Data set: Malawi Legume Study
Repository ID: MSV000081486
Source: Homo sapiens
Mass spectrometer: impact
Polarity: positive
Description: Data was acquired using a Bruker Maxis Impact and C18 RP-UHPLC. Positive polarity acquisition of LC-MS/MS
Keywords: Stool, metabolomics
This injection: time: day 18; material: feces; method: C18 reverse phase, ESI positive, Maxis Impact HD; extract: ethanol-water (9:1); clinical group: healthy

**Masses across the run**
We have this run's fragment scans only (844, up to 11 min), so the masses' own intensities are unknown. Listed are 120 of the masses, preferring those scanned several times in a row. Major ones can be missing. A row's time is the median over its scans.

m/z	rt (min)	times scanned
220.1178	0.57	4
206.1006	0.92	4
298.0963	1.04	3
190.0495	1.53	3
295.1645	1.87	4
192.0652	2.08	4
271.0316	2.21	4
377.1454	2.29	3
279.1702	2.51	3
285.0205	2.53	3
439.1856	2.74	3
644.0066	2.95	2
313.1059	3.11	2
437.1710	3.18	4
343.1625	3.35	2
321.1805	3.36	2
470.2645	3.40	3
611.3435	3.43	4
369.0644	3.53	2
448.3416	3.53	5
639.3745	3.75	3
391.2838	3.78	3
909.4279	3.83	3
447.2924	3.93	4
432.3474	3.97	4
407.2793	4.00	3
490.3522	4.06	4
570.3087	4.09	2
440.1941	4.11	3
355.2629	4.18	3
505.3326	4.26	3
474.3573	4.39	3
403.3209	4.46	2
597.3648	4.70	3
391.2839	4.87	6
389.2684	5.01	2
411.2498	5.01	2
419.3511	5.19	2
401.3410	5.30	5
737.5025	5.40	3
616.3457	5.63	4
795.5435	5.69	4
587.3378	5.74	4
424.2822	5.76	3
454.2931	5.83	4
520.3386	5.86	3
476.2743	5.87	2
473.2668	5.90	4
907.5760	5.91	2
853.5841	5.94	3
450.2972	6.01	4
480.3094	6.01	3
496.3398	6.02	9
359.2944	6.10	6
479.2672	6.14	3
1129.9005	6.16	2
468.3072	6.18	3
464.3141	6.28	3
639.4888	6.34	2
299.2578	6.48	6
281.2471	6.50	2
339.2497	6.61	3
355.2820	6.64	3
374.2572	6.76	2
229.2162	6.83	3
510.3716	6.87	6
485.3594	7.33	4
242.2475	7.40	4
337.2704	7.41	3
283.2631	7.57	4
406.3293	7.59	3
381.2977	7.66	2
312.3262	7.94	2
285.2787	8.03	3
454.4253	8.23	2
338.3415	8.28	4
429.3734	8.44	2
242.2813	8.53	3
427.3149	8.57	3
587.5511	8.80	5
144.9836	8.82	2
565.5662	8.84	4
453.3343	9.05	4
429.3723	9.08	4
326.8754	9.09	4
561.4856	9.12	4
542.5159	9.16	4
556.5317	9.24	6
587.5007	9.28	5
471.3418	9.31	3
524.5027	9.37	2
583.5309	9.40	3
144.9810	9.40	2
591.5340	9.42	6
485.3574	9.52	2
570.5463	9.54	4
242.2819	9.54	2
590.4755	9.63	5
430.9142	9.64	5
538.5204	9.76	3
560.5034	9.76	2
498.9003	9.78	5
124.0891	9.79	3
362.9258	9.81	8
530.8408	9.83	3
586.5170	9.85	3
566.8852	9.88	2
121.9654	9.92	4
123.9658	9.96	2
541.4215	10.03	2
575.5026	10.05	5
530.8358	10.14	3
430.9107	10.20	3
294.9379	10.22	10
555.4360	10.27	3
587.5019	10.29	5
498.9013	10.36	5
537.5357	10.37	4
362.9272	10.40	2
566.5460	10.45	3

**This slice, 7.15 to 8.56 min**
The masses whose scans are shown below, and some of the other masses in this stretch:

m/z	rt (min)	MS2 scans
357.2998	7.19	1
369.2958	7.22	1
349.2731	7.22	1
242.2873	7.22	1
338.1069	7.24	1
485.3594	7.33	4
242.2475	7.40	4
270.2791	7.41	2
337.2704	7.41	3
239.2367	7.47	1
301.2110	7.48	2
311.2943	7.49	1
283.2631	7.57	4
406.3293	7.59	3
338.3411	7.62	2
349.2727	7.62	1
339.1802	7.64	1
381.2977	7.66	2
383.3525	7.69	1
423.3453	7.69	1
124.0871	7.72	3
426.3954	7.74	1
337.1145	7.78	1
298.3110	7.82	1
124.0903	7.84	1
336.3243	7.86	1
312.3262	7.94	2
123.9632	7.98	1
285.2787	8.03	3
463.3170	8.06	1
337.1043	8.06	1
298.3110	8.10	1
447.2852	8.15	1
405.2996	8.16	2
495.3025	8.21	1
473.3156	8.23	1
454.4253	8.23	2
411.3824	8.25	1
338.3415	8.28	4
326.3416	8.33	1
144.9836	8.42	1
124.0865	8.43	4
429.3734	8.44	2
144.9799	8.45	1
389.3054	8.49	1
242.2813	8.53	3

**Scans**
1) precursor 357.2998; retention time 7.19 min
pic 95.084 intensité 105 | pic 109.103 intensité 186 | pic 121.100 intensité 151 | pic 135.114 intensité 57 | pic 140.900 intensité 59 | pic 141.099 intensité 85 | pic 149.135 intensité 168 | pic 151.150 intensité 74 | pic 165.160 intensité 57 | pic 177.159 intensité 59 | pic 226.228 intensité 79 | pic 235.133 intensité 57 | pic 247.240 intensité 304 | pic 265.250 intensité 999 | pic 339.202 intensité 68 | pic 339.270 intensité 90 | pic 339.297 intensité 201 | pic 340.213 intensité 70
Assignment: Best ion formula, uncertain: C21H41O4+. A better scan would help confirm this.

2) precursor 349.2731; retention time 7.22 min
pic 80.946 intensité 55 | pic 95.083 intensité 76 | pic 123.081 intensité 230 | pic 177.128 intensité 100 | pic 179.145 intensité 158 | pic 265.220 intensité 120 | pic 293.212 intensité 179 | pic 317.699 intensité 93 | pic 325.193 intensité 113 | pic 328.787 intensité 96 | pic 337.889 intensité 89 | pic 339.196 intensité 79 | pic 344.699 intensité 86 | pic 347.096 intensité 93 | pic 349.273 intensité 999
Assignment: Composition C22H37O3+; not identified further. A better scan would help confirm this.

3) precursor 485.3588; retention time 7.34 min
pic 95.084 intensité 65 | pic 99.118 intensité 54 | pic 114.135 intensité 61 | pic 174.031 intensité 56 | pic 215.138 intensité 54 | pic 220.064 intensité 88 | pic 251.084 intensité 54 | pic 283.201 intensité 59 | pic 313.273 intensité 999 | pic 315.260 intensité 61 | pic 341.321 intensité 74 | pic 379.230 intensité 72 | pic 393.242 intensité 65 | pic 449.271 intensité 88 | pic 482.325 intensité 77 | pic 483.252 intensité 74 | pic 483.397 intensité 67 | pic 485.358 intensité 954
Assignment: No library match. Candidate ion formulas, none certain: C26H49N2O6+ 0.09. Fragments with one fitting formula: 99.118 C7H15+.

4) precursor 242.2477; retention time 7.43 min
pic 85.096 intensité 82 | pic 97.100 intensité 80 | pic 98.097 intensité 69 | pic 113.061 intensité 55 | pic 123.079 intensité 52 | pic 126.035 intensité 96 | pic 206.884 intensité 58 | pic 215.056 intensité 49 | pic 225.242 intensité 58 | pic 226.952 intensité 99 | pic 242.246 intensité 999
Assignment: Best ion formula, uncertain: C15H32NO+. A better scan would help confirm this.

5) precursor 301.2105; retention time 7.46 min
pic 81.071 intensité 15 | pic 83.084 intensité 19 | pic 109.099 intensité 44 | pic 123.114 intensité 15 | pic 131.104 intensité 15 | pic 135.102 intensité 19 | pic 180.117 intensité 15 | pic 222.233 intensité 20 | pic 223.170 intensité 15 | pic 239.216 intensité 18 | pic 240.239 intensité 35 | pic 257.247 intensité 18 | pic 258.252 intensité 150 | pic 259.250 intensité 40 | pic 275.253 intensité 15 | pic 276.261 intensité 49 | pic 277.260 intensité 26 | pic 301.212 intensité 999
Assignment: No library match. No confident formula. Fragments with one fitting formula: 135.102 C6H15O3+.

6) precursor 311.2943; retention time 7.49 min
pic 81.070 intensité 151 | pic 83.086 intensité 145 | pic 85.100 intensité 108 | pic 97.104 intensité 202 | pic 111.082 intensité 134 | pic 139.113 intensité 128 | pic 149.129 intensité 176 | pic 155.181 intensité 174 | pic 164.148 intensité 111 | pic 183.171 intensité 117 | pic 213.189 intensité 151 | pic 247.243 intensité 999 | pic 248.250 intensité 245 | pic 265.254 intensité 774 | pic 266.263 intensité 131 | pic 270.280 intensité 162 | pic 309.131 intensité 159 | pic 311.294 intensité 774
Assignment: Ion C20H39O2+, likely [M+H]+ of C20H38O2; structure open. Class: Fatty Acyls.
Peak assignments: m/z 311.294 precursor; m/z 265.254 C18H33O+; m/z 247.243 C18H31+; m/z 139.113 C9H15O+; m/z 111.082 C7H11O+; m/z 83.086 C6H11+; m/z 81.070 C6H9+

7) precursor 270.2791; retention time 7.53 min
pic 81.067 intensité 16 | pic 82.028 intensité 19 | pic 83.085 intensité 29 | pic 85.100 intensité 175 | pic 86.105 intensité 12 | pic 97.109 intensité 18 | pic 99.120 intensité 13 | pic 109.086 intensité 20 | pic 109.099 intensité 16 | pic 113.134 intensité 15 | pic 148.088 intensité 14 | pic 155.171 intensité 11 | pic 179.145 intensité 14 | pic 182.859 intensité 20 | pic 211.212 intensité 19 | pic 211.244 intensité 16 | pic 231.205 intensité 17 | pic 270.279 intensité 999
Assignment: Best ion formula, uncertain: C17H36NO+.
Peak assignments: m/z 270.279 precursor; m/z 211.244 C15H31+; m/z 113.134 C8H17+; m/z 85.100 C6H13+; m/z 83.085 C6H11+

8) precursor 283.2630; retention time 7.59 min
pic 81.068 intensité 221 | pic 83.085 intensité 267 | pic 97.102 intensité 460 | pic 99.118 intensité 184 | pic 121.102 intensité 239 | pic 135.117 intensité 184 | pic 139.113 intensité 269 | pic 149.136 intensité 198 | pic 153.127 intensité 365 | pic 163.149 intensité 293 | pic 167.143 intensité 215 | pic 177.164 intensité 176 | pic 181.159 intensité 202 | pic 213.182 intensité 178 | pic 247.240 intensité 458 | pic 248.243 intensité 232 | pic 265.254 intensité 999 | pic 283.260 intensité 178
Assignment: Composition C18H35O2+; not identified further. A better scan would help confirm this.
Peak assignments: m/z 283.260 precursor; m/z 265.254 C18H33O+; m/z 181.159 C12H21O+; m/z 167.143 C11H19O+; m/z 153.127 C10H17O+; m/z 135.117 C10H15+; m/z 121.102 C9H13+; m/z 97.102 C7H13+; m/z 83.085 C6H11+

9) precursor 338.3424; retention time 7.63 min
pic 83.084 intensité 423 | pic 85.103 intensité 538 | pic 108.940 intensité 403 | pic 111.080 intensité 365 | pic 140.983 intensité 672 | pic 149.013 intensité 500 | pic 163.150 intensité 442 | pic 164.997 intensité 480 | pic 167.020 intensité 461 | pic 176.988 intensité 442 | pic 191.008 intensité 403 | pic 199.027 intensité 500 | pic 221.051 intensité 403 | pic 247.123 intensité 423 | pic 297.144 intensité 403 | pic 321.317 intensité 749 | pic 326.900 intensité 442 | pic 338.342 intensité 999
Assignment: Best ion formula, uncertain: C22H44NO+.

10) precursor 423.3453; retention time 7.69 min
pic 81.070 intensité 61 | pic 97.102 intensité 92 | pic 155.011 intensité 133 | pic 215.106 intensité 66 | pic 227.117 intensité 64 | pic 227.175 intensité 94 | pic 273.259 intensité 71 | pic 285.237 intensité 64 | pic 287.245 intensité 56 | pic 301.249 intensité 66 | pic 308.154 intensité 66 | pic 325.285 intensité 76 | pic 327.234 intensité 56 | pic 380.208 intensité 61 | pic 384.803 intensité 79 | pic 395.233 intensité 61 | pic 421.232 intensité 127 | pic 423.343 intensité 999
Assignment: Composition C24H48NaO4+; not identified further. This ion alone may not settle the call.

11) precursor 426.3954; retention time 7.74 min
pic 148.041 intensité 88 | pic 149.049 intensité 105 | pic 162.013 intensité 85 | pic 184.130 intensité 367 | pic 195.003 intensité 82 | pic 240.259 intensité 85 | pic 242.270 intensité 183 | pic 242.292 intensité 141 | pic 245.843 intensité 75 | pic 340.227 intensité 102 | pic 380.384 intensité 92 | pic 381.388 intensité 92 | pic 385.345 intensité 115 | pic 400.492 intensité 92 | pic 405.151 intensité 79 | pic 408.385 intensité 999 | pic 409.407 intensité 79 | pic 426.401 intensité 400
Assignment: Best ion formula, uncertain: C26H52NO3+.

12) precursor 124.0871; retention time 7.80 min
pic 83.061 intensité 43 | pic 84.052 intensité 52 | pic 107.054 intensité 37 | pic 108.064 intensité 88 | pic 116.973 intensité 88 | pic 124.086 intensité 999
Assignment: Composition C6H10N3+; not identified further.

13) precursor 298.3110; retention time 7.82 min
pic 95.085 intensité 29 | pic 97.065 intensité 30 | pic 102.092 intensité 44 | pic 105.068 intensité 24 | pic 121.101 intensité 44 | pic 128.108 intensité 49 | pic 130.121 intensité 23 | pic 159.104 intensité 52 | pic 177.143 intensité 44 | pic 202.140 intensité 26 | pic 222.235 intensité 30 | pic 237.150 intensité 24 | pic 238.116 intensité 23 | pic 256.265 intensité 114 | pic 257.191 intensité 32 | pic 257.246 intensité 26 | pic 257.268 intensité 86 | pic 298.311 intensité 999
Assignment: Ion C19H40NO+, likely [M+H]+ of C19H39NO; structure open.

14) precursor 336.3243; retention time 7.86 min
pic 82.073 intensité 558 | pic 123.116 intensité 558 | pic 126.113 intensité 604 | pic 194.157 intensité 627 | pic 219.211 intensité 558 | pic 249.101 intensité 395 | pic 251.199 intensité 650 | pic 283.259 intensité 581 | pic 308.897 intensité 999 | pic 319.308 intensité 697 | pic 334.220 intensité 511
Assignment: Best ion formula, uncertain: C22H42NO+. A better scan would help confirm this.

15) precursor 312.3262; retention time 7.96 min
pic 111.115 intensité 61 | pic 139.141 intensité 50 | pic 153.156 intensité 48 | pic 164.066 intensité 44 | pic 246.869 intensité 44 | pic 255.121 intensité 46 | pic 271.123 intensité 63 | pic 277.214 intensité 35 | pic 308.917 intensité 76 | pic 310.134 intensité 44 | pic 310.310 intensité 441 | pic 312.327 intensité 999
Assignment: Best ion formula, uncertain: C20H42NO+.

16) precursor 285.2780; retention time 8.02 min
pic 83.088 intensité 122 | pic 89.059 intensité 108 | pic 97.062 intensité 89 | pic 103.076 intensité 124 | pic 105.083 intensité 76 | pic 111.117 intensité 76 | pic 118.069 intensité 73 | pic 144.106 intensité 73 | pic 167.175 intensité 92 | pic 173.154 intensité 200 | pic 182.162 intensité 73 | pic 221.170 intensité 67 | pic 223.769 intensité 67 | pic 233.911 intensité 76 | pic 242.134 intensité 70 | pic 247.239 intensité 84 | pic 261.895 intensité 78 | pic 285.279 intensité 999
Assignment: Best ion formula, uncertain: C18H37O2+.

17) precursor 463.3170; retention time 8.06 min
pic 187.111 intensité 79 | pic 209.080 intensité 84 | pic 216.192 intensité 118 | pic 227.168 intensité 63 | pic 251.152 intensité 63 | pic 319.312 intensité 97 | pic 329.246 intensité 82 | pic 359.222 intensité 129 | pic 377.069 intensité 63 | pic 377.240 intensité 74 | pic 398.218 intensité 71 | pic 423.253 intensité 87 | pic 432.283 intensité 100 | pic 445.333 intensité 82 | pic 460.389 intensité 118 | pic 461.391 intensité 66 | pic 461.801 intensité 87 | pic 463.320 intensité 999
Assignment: Best ion formula, uncertain: C29H44NaO3+. This ion alone may not settle the call.

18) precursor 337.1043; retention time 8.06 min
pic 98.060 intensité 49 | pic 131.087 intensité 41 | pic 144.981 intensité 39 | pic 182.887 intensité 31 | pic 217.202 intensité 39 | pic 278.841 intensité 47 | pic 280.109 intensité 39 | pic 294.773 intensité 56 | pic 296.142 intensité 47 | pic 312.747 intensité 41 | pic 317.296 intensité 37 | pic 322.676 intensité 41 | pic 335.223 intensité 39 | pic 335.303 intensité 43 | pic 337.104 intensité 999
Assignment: Best ion formula, uncertain: C18H18NaO5+. A better scan would help confirm this.

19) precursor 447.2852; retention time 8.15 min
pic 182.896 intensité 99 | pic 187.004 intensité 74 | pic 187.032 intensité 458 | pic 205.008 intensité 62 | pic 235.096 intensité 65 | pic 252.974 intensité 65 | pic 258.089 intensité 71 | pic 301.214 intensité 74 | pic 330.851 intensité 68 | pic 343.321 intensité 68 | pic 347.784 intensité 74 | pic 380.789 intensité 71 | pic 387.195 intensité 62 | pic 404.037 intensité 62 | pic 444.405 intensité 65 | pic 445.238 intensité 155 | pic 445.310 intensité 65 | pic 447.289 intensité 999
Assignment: Best ion formula, uncertain: C28H40NaO3+. A better scan would help confirm this.

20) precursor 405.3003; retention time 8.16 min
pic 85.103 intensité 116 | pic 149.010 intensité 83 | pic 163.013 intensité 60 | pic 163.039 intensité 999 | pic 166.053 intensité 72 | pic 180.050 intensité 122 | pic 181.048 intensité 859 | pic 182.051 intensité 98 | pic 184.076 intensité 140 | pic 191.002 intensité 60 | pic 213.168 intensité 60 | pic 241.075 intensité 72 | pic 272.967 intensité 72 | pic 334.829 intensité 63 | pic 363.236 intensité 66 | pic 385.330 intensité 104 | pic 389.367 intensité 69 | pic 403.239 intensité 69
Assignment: Ion C25H41O4+, likely [M+H]+ of C25H40O4; structure open. Class: Cinnamic acids and derivatives. A better scan would help confirm this.
Candidates for C25H40O4 [M+H]+, with the chance of each: hexadecyl 3-(3,4-dihydroxyphenyl)prop-2-enoate, CCCCCCCCCCCCCCCCOC(=O)C=Cc1ccc(O)c(O)c1, p=37%; 3-[3,4-di(octan-2-yloxy)phenyl]prop-2-enoic acid, CCCCCCC(C)Oc1ccc(C=CC(=O)O)cc1OC(C)CCCCCC, p=3%; none of these, p=60%
Peak assignments: m/z 181.048 C9H9O4+; m/z 163.039 C9H7O3+

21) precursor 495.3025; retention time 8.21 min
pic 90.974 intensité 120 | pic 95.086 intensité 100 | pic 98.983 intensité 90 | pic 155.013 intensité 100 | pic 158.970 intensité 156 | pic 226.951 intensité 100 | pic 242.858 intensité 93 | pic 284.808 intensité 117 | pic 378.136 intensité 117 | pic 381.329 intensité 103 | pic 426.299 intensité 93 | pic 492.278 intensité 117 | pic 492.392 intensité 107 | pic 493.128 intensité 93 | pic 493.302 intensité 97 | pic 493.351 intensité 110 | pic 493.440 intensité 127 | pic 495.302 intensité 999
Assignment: Best ion formula, uncertain: C29H45NaO3P+. This ion alone may not settle the call.

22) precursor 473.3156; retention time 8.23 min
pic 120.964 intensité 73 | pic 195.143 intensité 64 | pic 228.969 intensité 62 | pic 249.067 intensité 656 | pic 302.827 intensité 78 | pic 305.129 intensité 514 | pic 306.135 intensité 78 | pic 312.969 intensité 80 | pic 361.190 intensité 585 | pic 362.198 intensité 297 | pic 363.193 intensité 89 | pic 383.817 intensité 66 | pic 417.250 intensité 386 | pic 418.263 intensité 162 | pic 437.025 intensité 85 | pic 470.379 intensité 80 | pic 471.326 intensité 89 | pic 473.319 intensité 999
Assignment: Ion C29H46O3P+, likely [M+H]+ of C29H45O3P; structure open. Class: Benzene and substituted derivatives. A better scan would help confirm this.
Candidates for C29H45O3P [M+H]+, with the chance of each: bis(2,4-ditert-butylphenyl) methyl phosphite, COP(Oc1ccc(C(C)(C)C)cc1C(C)(C)C)Oc1ccc(C(C)(C)C)cc1C(C)(C)C, p=17%; CC(C)(C)c1ccc(OP(C)(=O)Oc2ccc(C(C)(C)C)cc2C(C)(C)C)c(C(C)(C)C)c1, p=15%; none of these, p=68%
Peak assignments: m/z 473.319 precursor; m/z 361.190 C21H30O3P+; m/z 305.129 C17H22O3P+; m/z 249.067 C13H14O3P+

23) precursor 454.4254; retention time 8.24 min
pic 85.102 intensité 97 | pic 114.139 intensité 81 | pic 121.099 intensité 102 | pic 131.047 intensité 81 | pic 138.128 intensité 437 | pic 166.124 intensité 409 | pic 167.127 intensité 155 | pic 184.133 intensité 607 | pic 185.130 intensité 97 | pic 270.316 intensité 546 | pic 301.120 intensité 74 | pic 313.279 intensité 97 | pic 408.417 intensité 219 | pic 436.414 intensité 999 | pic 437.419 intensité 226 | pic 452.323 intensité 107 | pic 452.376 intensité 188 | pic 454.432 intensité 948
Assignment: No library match. Candidate ion formulas, none certain: C28H56NO3+ 0.96. Top candidate: [M+H]+ of C28H55NO3. Under C28H56NO3+: fragment formulas: 436.414 C28H54NO2+, 408.417 C27H54NO+, 270.316 C18H40N+, 184.133 C10H18NO2+, 166.124 C10H16NO+, 138.128 C9H16N+, 85.102 C6H13+. Precursor loses H2O to 436.414, CH2O2 to 408.417.

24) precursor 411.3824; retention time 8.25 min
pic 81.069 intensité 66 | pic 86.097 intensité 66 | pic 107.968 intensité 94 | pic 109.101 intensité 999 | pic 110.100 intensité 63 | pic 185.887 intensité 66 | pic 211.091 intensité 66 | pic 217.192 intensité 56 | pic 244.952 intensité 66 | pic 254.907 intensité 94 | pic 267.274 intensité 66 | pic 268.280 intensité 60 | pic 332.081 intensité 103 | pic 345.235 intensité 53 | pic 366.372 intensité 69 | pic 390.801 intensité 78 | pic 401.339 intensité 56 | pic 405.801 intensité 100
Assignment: Composition C26H51O3+; not identified further. A better scan would help confirm this.
Candidates for C26H50O3 [M+H]+, with the chance of each: 4-(oxolan-2-yl)butan-2-yl octadecanoate, CCCCCCCCCCCCCCCCCC(=O)OC(C)CCC1CCCO1, p=12%; none of these, p=88%
Peak assignments: m/z 109.101 C8H13+; m/z 81.069 C6H9+

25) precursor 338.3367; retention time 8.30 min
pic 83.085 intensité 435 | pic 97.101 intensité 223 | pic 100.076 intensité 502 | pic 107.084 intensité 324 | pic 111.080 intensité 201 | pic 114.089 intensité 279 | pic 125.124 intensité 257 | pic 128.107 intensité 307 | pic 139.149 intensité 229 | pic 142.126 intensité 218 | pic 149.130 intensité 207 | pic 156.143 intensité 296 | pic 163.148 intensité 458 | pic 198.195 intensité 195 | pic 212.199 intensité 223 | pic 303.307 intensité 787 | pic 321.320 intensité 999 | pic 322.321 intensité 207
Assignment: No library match. No confident formula. Fragments with one fitting formula: 97.101 C7H13+, 83.085 C6H11+.

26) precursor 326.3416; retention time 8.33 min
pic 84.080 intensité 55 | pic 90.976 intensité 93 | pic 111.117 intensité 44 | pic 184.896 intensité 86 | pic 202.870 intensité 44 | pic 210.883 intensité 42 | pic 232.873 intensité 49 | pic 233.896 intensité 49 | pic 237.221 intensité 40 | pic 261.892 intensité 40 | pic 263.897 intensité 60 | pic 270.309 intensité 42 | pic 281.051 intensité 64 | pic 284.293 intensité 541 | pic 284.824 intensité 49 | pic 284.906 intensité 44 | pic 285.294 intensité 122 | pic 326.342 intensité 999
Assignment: Best ion formula, uncertain: C21H44NO+. A better scan would help confirm this.

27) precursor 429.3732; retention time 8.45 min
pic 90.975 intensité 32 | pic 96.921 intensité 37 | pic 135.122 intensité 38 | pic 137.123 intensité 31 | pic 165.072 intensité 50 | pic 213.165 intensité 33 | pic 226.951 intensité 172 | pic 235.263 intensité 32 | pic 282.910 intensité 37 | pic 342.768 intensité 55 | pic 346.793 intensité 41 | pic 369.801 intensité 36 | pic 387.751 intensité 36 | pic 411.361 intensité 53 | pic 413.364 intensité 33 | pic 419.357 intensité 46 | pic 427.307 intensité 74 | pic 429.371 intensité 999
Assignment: Best ion formula, uncertain: C29H49O2+.

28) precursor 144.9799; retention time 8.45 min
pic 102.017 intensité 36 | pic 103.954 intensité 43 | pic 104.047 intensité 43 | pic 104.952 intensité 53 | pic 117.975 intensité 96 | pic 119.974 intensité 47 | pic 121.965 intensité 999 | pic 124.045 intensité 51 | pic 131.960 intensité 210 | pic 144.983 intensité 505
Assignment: Likely inorganic or metal-containing ion.

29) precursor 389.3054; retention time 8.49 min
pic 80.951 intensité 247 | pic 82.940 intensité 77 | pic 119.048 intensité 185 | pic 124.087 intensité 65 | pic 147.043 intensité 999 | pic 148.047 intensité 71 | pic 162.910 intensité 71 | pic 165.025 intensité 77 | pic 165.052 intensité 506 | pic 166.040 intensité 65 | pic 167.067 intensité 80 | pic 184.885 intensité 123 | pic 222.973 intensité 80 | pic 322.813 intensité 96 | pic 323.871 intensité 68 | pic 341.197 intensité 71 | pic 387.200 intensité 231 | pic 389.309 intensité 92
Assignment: Best ion formula, uncertain: C25H41O3+. A better scan would help confirm this.

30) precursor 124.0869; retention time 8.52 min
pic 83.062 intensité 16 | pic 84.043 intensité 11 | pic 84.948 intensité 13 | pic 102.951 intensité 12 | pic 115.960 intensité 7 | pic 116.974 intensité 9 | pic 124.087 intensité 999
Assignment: Best ion formula, uncertain: C6H10N3+. A better scan would help confirm this.

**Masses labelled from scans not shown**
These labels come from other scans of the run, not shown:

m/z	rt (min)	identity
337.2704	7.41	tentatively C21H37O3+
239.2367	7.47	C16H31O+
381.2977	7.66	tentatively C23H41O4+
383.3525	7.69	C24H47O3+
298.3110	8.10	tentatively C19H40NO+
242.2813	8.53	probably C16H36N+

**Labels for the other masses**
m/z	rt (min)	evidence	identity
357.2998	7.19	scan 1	tentatively C21H41O4+
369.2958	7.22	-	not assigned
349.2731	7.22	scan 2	probably C22H37O3+
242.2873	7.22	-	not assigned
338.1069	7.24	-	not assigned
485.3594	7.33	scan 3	not assigned
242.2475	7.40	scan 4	tentatively C15H32NO+
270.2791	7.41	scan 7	tentatively C17H36NO+
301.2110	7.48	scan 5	not assigned
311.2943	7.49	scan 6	probably C20H38O2 [M+H]+
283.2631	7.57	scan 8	probably C18H35O2+
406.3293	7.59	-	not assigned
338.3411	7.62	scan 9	tentatively C22H44NO+
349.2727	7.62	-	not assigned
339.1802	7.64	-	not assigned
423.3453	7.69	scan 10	probably C24H48NaO4+
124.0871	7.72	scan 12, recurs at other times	probably C6H10N3+ (perhaps background, or a peak's tail)
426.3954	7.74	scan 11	tentatively C26H52NO3+
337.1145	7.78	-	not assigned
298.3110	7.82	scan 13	probably C19H39NO [M+H]+
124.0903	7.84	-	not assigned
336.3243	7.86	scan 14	tentatively C22H42NO+
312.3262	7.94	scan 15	tentatively C20H42NO+
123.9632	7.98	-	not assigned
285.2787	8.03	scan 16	tentatively C18H37O2+
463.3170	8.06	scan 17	tentatively C29H44NaO3+
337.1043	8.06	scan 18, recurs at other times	tentatively C18H18NaO5+ (perhaps background, or a peak's tail)
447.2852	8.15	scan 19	tentatively C28H40NaO3+
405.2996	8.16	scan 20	probably C25H40O4 [M+H]+
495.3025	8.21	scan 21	tentatively C29H45NaO3P+
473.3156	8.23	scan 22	probably C29H45O3P [M+H]+
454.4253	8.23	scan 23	not assigned
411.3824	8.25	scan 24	probably C26H51O3+
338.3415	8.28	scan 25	not assigned
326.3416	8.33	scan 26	tentatively C21H44NO+
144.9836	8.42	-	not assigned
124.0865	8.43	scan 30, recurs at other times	tentatively C6H10N3+ (perhaps background, or a peak's tail)
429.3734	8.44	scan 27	tentatively C29H49O2+
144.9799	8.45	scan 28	probably an inorganic or metal-containing ion
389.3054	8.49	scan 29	tentatively C25H41O3+